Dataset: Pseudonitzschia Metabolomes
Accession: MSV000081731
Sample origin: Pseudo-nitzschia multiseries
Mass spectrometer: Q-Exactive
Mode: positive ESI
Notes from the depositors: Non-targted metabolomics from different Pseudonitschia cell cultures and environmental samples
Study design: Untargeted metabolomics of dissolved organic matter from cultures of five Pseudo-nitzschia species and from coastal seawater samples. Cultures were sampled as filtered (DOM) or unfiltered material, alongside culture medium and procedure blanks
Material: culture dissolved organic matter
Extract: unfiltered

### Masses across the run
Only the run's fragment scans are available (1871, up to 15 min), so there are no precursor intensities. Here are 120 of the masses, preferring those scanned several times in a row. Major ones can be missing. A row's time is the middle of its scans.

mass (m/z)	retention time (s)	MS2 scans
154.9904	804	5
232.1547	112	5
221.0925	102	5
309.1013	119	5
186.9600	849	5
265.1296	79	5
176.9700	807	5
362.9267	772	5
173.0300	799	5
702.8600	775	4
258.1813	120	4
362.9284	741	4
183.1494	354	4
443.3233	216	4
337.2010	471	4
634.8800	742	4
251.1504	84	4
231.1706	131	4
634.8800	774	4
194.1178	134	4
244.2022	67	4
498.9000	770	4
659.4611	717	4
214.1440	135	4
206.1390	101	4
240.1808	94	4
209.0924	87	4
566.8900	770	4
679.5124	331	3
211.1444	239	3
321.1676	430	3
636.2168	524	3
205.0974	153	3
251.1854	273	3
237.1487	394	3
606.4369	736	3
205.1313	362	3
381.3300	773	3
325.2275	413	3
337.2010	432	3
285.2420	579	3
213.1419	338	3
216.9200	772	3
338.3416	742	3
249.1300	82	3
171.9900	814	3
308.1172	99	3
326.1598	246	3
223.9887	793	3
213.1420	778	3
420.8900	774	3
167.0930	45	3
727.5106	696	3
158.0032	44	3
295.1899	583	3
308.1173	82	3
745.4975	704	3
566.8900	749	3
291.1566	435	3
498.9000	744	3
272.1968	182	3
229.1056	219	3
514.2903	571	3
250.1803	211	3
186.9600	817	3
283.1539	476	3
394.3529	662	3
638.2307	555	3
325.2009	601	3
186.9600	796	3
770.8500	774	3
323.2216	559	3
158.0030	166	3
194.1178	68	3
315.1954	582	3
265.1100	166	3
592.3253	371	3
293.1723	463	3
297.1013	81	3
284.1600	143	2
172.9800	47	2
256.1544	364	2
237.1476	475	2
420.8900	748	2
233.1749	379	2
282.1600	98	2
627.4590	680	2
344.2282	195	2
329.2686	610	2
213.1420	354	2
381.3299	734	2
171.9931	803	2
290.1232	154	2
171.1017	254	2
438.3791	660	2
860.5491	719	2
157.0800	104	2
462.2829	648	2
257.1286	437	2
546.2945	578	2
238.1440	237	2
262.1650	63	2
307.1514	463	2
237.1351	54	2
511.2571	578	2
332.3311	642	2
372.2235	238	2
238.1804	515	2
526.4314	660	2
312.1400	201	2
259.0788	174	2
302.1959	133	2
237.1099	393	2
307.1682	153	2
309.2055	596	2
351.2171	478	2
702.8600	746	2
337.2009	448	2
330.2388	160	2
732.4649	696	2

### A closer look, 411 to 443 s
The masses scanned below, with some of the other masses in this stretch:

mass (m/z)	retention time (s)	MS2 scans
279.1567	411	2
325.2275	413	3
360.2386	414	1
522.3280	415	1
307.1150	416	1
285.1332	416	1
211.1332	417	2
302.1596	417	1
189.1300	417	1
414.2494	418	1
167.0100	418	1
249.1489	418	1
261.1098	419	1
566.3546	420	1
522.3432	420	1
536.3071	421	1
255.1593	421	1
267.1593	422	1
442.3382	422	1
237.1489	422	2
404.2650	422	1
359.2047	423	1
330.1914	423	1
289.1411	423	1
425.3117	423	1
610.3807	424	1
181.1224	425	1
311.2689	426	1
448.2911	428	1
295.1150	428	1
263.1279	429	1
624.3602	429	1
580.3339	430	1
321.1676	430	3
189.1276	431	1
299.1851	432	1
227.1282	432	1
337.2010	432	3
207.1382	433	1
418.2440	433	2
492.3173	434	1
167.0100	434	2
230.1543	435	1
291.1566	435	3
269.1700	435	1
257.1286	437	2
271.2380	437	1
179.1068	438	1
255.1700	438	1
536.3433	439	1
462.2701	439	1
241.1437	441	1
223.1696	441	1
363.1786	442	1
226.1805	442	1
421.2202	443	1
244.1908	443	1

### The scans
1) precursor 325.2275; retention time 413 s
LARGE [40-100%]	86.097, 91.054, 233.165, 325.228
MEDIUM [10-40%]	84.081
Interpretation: The ion is C21H29N2O+. Confidence 1.00. Class: Carboxylic acids and derivatives.
Assigned peaks: m/z 84.081 C5H10N+; m/z 86.097 C5H12N+; m/z 91.054 C7H7+; m/z 233.165 C14H21N2O+ (loss of C7H8); m/z 325.228 precursor

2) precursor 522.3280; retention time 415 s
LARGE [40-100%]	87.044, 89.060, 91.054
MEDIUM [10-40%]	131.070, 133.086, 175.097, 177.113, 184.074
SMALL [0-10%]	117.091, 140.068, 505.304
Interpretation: [M+NH4]+ of C25H44O10; best candidate, uncertain: OCCOCCOCCOCCOCCOCCOCCOCCOCCOCc1ccccc1. Confidence 0.67. Class: Benzene and substituted derivatives. A better scan would help confirm this.
Ranked candidates for C25H44O10 [M+NH4]+: OCCOCCOCCOCCOCCOCCOCCOCCOCCOCc1ccccc1: 0.67; something else: 0.33
Assigned peaks: m/z 87.044 C4H7O2+; m/z 89.060 C4H9O2+; m/z 91.054 C7H7+; m/z 117.091 C6H13O2+; m/z 131.070 C6H11O3+; m/z 133.086 C6H13O3+; m/z 175.097 C8H15O4+; m/z 177.113 C8H17O4+

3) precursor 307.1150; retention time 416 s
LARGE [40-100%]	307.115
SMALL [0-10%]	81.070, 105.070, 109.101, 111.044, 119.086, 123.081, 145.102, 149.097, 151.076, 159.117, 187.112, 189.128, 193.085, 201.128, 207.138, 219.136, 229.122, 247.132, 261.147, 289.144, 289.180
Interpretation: Ion formula probably C14H20NaO6+. This ion alone may not settle the call. Confidence 0.88.
Assigned peaks: m/z 81.070 C6H9+; m/z 105.070 C8H9+; m/z 109.101 C8H13+; m/z 111.044 C6H7O2+; m/z 119.086 C9H11+; m/z 123.081 C8H11O+; m/z 145.102 C11H13+; m/z 149.097 C10H13O+; m/z 151.076 C9H11O2+; m/z 159.117 C12H15+; m/z 187.112 C13H15O+; m/z 189.128 C13H17O+; m/z 193.085 C9H14NaO3+; m/z 219.136 C12H20NaO2+ (loss of C2O4); m/z 307.115 precursor

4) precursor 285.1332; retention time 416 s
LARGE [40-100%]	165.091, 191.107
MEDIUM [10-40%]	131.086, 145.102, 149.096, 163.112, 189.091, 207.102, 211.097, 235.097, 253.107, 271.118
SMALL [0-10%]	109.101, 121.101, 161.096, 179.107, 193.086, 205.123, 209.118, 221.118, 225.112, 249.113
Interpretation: The ion is C14H21O6+. Confidence 0.99.
Assigned peaks: m/z 109.101 C8H13+; m/z 121.101 C9H13+; m/z 131.086 C10H11+; m/z 145.102 C11H13+; m/z 149.096 C10H13O+; m/z 161.096 C11H13O+; m/z 163.112 C11H15O+; m/z 165.091 C10H13O2+; m/z 179.107 C11H15O2+; m/z 189.091 C12H13O2+; m/z 191.107 C12H15O2+ (loss of C2H6O4); m/z 193.086 C11H13O3+ (loss of C3H8O3); m/z 205.123 C13H17O2+ (loss of CH4O4); m/z 207.102 C12H15O3+ (loss of C2H6O3); m/z 209.118 C12H17O3+ (loss of C2H4O3); m/z 211.097 C11H15O4+ (loss of C3H6O2); m/z 221.118 C13H17O3+ (loss of CH2O2 + H2O); m/z 225.112 C12H17O4+ (loss of C2H4O2); m/z 235.097 C13H15O4+; m/z 249.113 C14H17O4+ (loss of 2 H2O); m/z 253.107 C13H17O5+ (loss of CH4O); m/z 271.118 C13H19O6+ (loss of CH2)

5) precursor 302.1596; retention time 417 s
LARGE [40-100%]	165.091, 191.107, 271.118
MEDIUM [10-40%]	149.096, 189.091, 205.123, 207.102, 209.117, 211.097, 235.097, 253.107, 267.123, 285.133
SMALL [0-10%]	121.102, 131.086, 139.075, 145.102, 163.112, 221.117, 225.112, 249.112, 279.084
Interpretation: Likely formula C14H20O6 ([M+NH4]+, ion C14H24NO6+). Confidence 1.00.
Assigned peaks: m/z 121.102 C9H13+; m/z 131.086 C10H11+; m/z 139.075 C8H11O2+; m/z 145.102 C11H13+; m/z 149.096 C10H13O+; m/z 163.112 C11H15O+; m/z 165.091 C10H13O2+; m/z 189.091 C12H13O2+; m/z 191.107 C12H15O2+; m/z 205.123 C13H17O2+; m/z 207.102 C12H15O3+; m/z 209.117 C12H17O3+ (loss of C2H7NO3); m/z 211.097 C11H15O4+ (loss of C3H9NO2); m/z 221.117 C13H17O3+; m/z 225.112 C12H17O4+ (loss of C2H7NO2); m/z 235.097 C13H15O4+; m/z 249.112 C14H17O4+ (loss of 2 H2O + NH3); m/z 253.107 C13H17O5+; m/z 267.123 C14H19O5+ (loss of H2O + NH3); m/z 271.118 C13H19O6+ (loss of CH5N); m/z 285.133 C14H21O6+ (loss of NH3)

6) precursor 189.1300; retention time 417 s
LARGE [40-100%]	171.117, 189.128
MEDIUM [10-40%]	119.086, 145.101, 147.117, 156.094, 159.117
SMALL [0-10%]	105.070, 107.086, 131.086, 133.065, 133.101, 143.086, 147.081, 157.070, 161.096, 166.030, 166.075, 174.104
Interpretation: Likely formula C13H16O ([M+H]+, ion C13H17O+). Confidence 0.71.
Assigned peaks: m/z 105.070 C8H9+ (loss of C5H8O); m/z 119.086 C9H11+ (loss of C4H6O); m/z 131.086 C10H11+ (loss of C3H6O); m/z 133.065 C9H9O+ (loss of C4H8); m/z 133.101 C10H13+ (loss of C3H4O); m/z 143.086 C11H11+ (loss of C2H6O); m/z 145.101 C11H13+ (loss of C2H4O); m/z 147.081 C10H11O+ (loss of C3H6); m/z 147.117 C11H15+ (loss of C2H2O); m/z 156.094 C12H12+•; m/z 159.117 C12H15+ (loss of CH2O); m/z 161.096 C11H13O+ (loss of C2H4); m/z 171.117 C13H15+ (loss of H2O); m/z 189.128 precursor

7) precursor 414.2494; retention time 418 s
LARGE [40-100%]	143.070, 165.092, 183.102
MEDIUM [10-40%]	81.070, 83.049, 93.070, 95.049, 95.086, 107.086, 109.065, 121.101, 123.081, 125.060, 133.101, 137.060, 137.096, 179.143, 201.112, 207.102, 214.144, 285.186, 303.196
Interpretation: Likely formula C21H35NO7 ([M+H]+, ion C21H36NO7+). Confidence 0.87.
Assigned peaks: m/z 81.070 C6H9+; m/z 83.049 C5H7O+; m/z 93.070 C7H9+; m/z 95.049 C6H7O+; m/z 95.086 C7H11+; m/z 107.086 C8H11+; m/z 109.065 C7H9O+; m/z 121.101 C9H13+; m/z 123.081 C8H11O+; m/z 125.060 C7H9O2+; m/z 133.101 C10H13+; m/z 137.060 C8H9O2+; m/z 137.096 C9H13O+; m/z 143.070 C7H11O3+; m/z 165.092 C10H13O2+; m/z 179.143 C12H19O+; m/z 183.102 C10H15O3+; m/z 201.112 C10H17O4+; m/z 207.102 C12H15O3+; m/z 214.144 C11H20NO3+; m/z 285.186 C19H25O2+; m/z 303.196 C19H27O3+

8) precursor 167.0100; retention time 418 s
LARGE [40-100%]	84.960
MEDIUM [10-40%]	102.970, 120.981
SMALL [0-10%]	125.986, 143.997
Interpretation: Reads as calcium adduct ion (CaC3H8N2O2Na+). Confidence 0.86.

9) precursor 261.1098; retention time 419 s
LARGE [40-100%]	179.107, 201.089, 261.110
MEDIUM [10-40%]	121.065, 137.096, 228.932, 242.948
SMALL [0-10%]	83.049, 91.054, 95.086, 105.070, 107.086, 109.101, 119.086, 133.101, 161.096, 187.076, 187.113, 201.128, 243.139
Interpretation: Likely formula C13H18O4 ([M+Na]+, ion C13H18NaO4+). Confidence 0.93.
Assigned peaks: m/z 83.049 C5H7O+; m/z 91.054 C7H7+; m/z 95.086 C7H11+; m/z 105.070 C8H9+; m/z 107.086 C8H11+; m/z 109.101 C8H13+; m/z 119.086 C9H11+; m/z 121.065 C8H9O+; m/z 133.101 C10H13+; m/z 137.096 C9H13O+; m/z 161.096 C11H13O+; m/z 179.107 C11H15O2+ (loss of C2H3NaO2); m/z 187.076 C12H11O2+; m/z 187.113 C13H15O+; m/z 201.089 C11H14NaO2+ (loss of C2H4O2); m/z 261.110 precursor

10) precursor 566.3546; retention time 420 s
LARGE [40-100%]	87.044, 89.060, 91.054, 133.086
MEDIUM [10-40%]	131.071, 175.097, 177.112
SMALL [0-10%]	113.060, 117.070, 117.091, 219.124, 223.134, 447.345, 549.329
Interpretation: [M+NH4]+ of C27H48O11, probably OCCOCCOCCOCCOCCOCCOCCOCCOCCOCCOCc1ccccc1. Confidence 0.74. Class: Benzene and substituted derivatives.
Ranked candidates for C27H48O11 [M+NH4]+: OCCOCCOCCOCCOCCOCCOCCOCCOCCOCCOCc1ccccc1: 0.74; something else: 0.26
Assigned peaks: m/z 87.044 C4H7O2+; m/z 89.060 C4H9O2+ from *CCOCCO; m/z 91.054 C7H7+ benzyl/tropylium; m/z 113.060 C6H9O2+; m/z 117.070 C9H9+; m/z 117.091 C6H13O2+; m/z 131.071 C6H11O3+; m/z 133.086 C6H13O3+ from *CCOCCOCCO; m/z 175.097 C8H15O4+; m/z 177.112 C8H17O4+ from *CCOCCOCCOCCO; m/z 219.124 C10H19O5+

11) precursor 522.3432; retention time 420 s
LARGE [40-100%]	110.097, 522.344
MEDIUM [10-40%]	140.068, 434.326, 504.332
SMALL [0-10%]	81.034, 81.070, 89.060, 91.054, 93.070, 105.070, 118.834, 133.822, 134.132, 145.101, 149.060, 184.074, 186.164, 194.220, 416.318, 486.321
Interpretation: Likely formula C29H47NO7 ([M+H]+, ion C29H48NO7+). Confidence 0.80.
Assigned peaks: m/z 81.034 C5H5O+; m/z 81.070 C6H9+; m/z 105.070 C8H9+; m/z 110.097 C7H12N+; m/z 145.101 C11H13+; m/z 149.060 C9H9O2+; m/z 434.326 C26H44NO4+ (loss of C3H4O3); m/z 486.321 C29H44NO5+ (loss of 2 H2O); m/z 504.332 C29H46NO6+ (loss of H2O); m/z 522.344 precursor

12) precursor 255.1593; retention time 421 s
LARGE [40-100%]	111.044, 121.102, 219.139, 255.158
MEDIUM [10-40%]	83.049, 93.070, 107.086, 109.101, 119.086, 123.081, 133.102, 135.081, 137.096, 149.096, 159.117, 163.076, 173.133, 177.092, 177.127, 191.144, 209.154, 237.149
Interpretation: Likely formula C14H22O4 ([M+H]+, ion C14H23O4+). Confidence 0.92.
Assigned peaks: m/z 83.049 C5H7O+; m/z 93.070 C7H9+; m/z 107.086 C8H11+; m/z 109.101 C8H13+; m/z 111.044 C6H7O2+; m/z 119.086 C9H11+; m/z 121.102 C9H13+; m/z 123.081 C8H11O+; m/z 133.102 C10H13+; m/z 135.081 C9H11O+; m/z 137.096 C9H13O+; m/z 149.096 C10H13O+; m/z 159.117 C12H15+; m/z 173.133 C13H17+; m/z 177.092 C11H13O2+; m/z 177.127 C12H17O+ (loss of C2H6O3); m/z 191.144 C13H19O+ (loss of CH2O2 + H2O); m/z 209.154 C13H21O2+ (loss of CH2O2); m/z 219.139 C14H19O2+ (loss of 2 H2O); m/z 237.149 C14H21O3+ (loss of H2O); m/z 255.158 precursor

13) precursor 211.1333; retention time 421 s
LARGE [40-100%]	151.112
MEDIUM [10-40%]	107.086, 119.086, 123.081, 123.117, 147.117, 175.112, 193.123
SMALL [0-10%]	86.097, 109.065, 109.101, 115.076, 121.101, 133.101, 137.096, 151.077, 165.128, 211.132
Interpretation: Likely formula C12H18O3 ([M+H]+, ion C12H19O3+). Confidence 0.89.
Ranked candidates for C12H18O3 [M+H]+: Jasmonic acid, CCC=CCC1C(=O)CCC1CC(=O)O: 0.18; CCCc1oc(CCC(=O)O)c(C)c1C (in silico): 0.09; something else: 0.73
Assigned peaks: m/z 107.086 C8H11+; m/z 109.101 C8H13+; m/z 115.076 C6H11O2+ (loss of C6H8O); m/z 119.086 C9H11+ (loss of C3H8O3); m/z 121.101 C9H13+ (loss of C3H6O3); m/z 123.081 C8H11O+ (loss of C4H8O2); m/z 123.117 C9H15+ (loss of C3H4O3); m/z 133.101 C10H13+ (loss of C2H6O3); m/z 137.096 C9H13O+ (loss of C3H6O2); m/z 147.117 C11H15+ (loss of CH2O2 + H2O); m/z 151.112 C10H15O+ (loss of C2H4O2); m/z 165.128 C11H17O+ (loss of CH2O2); m/z 175.112 C12H15O+ (loss of 2 H2O); m/z 193.123 C12H17O2+ (loss of H2O); m/z 211.132 precursor

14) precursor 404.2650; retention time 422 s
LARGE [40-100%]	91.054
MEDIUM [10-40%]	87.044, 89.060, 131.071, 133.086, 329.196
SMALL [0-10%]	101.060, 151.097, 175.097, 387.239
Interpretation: Likely formula C20H34O7 ([M+NH4]+, ion C20H38NO7+). Confidence 0.98. Class: Benzene and substituted derivatives.
Assigned peaks: m/z 87.044 C4H7O2+; m/z 89.060 C4H9O2+; m/z 91.054 C7H7+; m/z 101.060 C5H9O2+; m/z 131.071 C6H11O3+; m/z 133.086 C6H13O3+; m/z 151.097 C6H15O4+; m/z 175.097 C8H15O4+; m/z 329.196 C17H29O6+ (loss of C3H9NO); m/z 387.239 C20H35O7+ (loss of NH3)

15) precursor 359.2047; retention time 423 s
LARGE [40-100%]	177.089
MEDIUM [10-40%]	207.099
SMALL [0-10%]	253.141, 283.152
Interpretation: The ion is C14H27N6O5+. Confidence 0.97. Class: Organonitrogen compounds.
Assigned peaks: m/z 177.089 C7H9N6+

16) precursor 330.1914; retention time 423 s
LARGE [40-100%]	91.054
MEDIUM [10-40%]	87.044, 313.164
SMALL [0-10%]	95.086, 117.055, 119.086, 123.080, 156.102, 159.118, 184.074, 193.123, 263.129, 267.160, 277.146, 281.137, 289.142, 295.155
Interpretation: Likely formula C16H24O6 ([M+NH4]+, ion C16H28NO6+). Confidence 0.84.
Assigned peaks: m/z 87.044 C4H7O2+; m/z 91.054 C7H7+; m/z 117.055 C5H9O3+; m/z 119.086 C9H11+; m/z 156.102 C8H14NO2+; m/z 295.155 C16H23O5+ (loss of H2O + NH3)

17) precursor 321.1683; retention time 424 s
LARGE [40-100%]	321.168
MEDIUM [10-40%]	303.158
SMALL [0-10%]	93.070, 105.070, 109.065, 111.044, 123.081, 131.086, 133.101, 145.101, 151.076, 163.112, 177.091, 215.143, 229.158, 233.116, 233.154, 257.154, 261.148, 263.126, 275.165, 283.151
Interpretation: Ion formula probably C16H26NaO5+. A better scan would help confirm this. Confidence 0.81.
Assigned peaks: m/z 93.070 C7H9+; m/z 105.070 C8H9+; m/z 109.065 C7H9O+; m/z 111.044 C6H7O2+; m/z 123.081 C8H11O+; m/z 131.086 C10H11+; m/z 133.101 C10H13+; m/z 145.101 C11H13+; m/z 151.076 C9H11O2+; m/z 163.112 C11H15O+; m/z 177.091 C11H13O2+; m/z 215.143 C15H19O+; m/z 229.158 C14H22NaO+ (loss of C2H4O4); m/z 233.116 C12H18NaO3+ (loss of C4H8O2); m/z 233.154 C15H21O2+; m/z 261.148 C16H21O3+; m/z 263.126 C13H20NaO4+ (loss of C3H6O); m/z 321.168 precursor

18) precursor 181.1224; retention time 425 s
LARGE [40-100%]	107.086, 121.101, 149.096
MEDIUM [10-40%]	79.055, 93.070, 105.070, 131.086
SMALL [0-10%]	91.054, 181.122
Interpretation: The ion is C11H17O2+. Confidence 1.00.
Assigned peaks: m/z 79.055 C6H7+; m/z 91.054 C7H7+ (loss of C4H10O2); m/z 93.070 C7H9+ (loss of C4H8O2); m/z 105.070 C8H9+ (loss of C3H8O2); m/z 107.086 C8H11+ (loss of C3H6O2); m/z 121.101 C9H13+ (loss of C2H4O2); m/z 131.086 C10H11+; m/z 149.096 C10H13O+ (loss of CH4O); m/z 181.122 precursor

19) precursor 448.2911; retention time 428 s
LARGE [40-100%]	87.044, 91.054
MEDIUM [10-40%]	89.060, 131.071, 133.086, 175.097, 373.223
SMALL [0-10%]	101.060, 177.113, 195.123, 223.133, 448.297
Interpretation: Likely formula C22H38O8 ([M+NH4]+, ion C22H42NO8+). Confidence 0.90. Class: Benzene and substituted derivatives.
Ranked candidates for C22H38O8 [M+NH4]+: OCCOCCOCCOCCOCCOCCOCCCOCc1ccccc1: 0.11; something else: 0.89
Assigned peaks: m/z 87.044 C4H7O2+; m/z 89.060 C4H9O2+; m/z 91.054 C7H7+; m/z 101.060 C5H9O2+; m/z 131.071 C6H11O3+; m/z 133.086 C6H13O3+; m/z 175.097 C8H15O4+; m/z 177.113 C8H17O4+; m/z 195.123 C8H19O5+; m/z 373.223 C19H33O7+ (loss of C3H9NO)

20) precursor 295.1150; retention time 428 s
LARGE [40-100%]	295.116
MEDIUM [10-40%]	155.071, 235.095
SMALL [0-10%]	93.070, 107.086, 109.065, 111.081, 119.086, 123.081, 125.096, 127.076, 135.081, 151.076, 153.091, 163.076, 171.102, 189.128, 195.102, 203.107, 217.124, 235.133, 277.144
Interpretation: The ion is C13H20NaO6+. This ion alone may not settle the call. Confidence 0.93.
Assigned peaks: m/z 93.070 C7H9+; m/z 107.086 C8H11+; m/z 109.065 C7H9O+; m/z 111.081 C7H11O+; m/z 119.086 C9H11+; m/z 123.081 C8H11O+; m/z 125.096 C8H13O+; m/z 127.076 C7H11O2+; m/z 135.081 C9H11O+; m/z 151.076 C9H11O2+; m/z 153.091 C9H13O2+; m/z 155.071 C8H11O3+; m/z 163.076 C10H11O2+; m/z 171.102 C9H15O3+; m/z 195.102 C11H15O3+; m/z 203.107 C13H15O2+; m/z 235.095 C11H16NaO4+ (loss of C2H4O2); m/z 295.116 precursor

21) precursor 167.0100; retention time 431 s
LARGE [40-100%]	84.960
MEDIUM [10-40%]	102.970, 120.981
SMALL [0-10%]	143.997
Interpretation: Reads as calcium adduct ion (CaC3H8N2O2Na+). Confidence 0.86.

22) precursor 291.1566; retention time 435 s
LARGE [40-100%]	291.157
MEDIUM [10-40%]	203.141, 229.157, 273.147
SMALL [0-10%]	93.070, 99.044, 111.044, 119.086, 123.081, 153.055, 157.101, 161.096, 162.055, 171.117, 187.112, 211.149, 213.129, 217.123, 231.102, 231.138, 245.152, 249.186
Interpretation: Ion formula probably C15H24NaO4+. A better scan would help confirm this. Confidence 0.71.
Assigned peaks: m/z 93.070 C7H9+; m/z 99.044 C5H7O2+; m/z 111.044 C6H7O2+; m/z 119.086 C9H11+; m/z 123.081 C8H11O+; m/z 153.055 C8H9O3+; m/z 157.101 C12H13+; m/z 161.096 C11H13O+; m/z 171.117 C13H15+; m/z 187.112 C13H15O+; m/z 203.141 C12H20NaO+ (loss of C3H4O3); m/z 213.129 C15H17O+; m/z 217.123 C14H17O2+; m/z 229.157 C14H22NaO+ (loss of CH2O3); m/z 231.138 C15H19O2+; m/z 245.152 C14H22NaO2+ (loss of CH2O2); m/z 273.147 C15H22NaO3+ (loss of H2O); m/z 291.157 precursor

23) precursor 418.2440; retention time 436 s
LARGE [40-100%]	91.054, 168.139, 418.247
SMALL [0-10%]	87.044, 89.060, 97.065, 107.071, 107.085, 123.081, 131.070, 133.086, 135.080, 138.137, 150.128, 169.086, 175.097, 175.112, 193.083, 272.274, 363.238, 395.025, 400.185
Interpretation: Formula candidates: C20H36NO8+, score 0.78. Under C20H36NO8+: fragment formulas: 175.112 C12H15O+, 175.097 C8H15O4+, 169.086 C9H13O3+, 168.139 C10H18NO+, 150.128 C10H16N+, 135.080 C9H11O+, 133.086 C6H13O3+, 131.070 C6H11O3+, 123.081 C8H11O+, 107.085 C8H11+, 97.065 C6H9O+, 91.054 C7H7+, 89.060 C4H9O2+, 87.044 C4H7O2+.

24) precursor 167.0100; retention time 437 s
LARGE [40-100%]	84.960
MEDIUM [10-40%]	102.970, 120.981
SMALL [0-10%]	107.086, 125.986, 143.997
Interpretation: Reads as calcium adduct ion (CaC3H8N2O2Na+). Confidence 0.86.

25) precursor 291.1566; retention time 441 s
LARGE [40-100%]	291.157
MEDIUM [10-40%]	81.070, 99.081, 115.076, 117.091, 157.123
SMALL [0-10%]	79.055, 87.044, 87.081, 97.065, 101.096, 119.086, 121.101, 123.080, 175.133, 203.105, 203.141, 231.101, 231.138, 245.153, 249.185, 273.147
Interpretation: Likely formula C15H24O4 ([M+Na]+, ion C15H24NaO4+). Confidence 0.76.
Assigned peaks: m/z 79.055 C6H7+; m/z 81.070 C6H9+; m/z 87.044 C4H7O2+; m/z 97.065 C6H9O+; m/z 99.081 C6H11O+; m/z 101.096 C6H13O+; m/z 115.076 C6H11O2+; m/z 117.091 C6H13O2+; m/z 119.086 C9H11+; m/z 121.101 C9H13+; m/z 157.123 C9H17O2+; m/z 175.133 C9H19O3+; m/z 203.105 C11H16NaO2+ (loss of C4H8O2); m/z 203.141 C12H20NaO+ (loss of C3H4O3); m/z 231.138 C15H19O2+; m/z 273.147 C15H22NaO3+ (loss of H2O); m/z 291.157 precursor

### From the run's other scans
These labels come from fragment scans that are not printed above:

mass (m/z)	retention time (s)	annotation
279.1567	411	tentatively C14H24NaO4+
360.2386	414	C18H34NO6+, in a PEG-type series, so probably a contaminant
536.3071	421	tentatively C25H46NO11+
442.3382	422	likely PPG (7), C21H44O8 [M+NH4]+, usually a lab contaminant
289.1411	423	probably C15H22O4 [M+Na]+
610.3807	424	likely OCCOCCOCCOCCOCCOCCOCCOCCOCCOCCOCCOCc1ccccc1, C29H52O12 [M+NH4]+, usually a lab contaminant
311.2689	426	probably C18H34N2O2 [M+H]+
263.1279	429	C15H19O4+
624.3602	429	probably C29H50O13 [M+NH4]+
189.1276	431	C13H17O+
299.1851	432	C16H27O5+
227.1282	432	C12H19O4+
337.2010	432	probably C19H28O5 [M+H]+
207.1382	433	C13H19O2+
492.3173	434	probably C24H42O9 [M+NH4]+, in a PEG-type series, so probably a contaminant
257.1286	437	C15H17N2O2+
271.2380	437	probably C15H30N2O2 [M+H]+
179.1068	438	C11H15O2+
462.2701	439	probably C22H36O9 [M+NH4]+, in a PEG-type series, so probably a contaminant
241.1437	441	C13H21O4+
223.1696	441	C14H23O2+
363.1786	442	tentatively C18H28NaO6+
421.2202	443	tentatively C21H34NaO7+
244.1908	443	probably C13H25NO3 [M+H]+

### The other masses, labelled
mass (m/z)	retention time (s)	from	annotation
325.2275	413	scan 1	C21H29N2O+
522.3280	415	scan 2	tentatively OCCOCCOCCOCCOCCOCCOCCOCCOCCOCc1ccccc1, C25H44O10 [M+NH4]+, usually a lab contaminant
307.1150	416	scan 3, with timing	probably [M+Na]+ of the molecule that gives 302.1596 (C14H20O6)
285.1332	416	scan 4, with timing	probably [M+H]+ of the molecule that gives 302.1596 (C14H20O6)
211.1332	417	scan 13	probably C12H18O3 [M+H]+
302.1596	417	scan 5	probably C14H20O6 [M+NH4]+
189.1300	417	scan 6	probably C13H16O [M+H]+
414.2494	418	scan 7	probably C21H35NO7 [M+H]+
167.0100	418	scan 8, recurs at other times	probably a calcium adduct ion (perhaps background, or a peak's tail)
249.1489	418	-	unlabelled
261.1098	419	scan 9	probably C13H18O4 [M+Na]+
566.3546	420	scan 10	likely OCCOCCOCCOCCOCCOCCOCCOCCOCCOCCOCc1ccccc1, C27H48O11 [M+NH4]+, usually a lab contaminant
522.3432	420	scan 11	probably C29H47NO7 [M+H]+
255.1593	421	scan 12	probably C14H22O4 [M+H]+
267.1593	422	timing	probably [M+H]+ of the molecule that gives 289.1411 (C15H22O4)
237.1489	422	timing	probably [M+H-H2O]+ of the molecule that gives 255.1593 (C14H22O4)
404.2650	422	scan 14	probably C20H34O7 [M+NH4]+, in a PEG-type series, so probably a contaminant
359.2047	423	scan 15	C14H27N6O5+
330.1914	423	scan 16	probably C16H24O6 [M+NH4]+
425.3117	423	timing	probably [M+H]+ of the molecule that gives 442.3382 (likely PPG (7)), usually a lab contaminant
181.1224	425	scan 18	C11H17O2+
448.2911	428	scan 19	probably C22H38O8 [M+NH4]+, in a PEG-type series, so probably a contaminant
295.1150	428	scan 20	probably C13H20NaO6+
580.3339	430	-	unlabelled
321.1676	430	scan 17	tentatively C16H26NaO5+
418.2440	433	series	likely an ethoxylated polymer, in a series with steps of C2H4O
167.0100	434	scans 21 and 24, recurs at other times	probably a calcium adduct ion (perhaps background, or a peak's tail)
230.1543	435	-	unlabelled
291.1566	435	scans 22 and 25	probably C15H24O4 [M+Na]+
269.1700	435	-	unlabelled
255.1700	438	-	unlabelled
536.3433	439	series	likely an ethoxylated polymer, in a series with steps of C2H4O
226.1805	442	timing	probably [M+H-H2O]+ of the molecule that gives 244.1908 (C13H25NO3)

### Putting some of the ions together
- At 417 s, 3 masses probably come from one molecule, C14H20O6: 302.1596 [M+NH4]+, 285.1332 [M+H]+ and 307.1150 [M+Na]+.
- At 421 s, 2 masses probably come from one molecule, C14H22O4: 255.1593 [M+H]+ and 237.1489 [M+H-H2O]+.
- At 422 s, 2 masses probably come from one molecule, likely PPG (7) (C21H44O8), usually a lab contaminant: 442.3382 [M+NH4]+ and 425.3117 [M+H]+.
- At 423 s, 2 masses probably come from one molecule, C15H22O4: 289.1411 [M+Na]+ and 267.1593 [M+H]+.
- At 443 s, 2 masses probably come from one molecule, C13H25NO3: 244.1908 [M+H]+ and 226.1805 [M+H-H2O]+.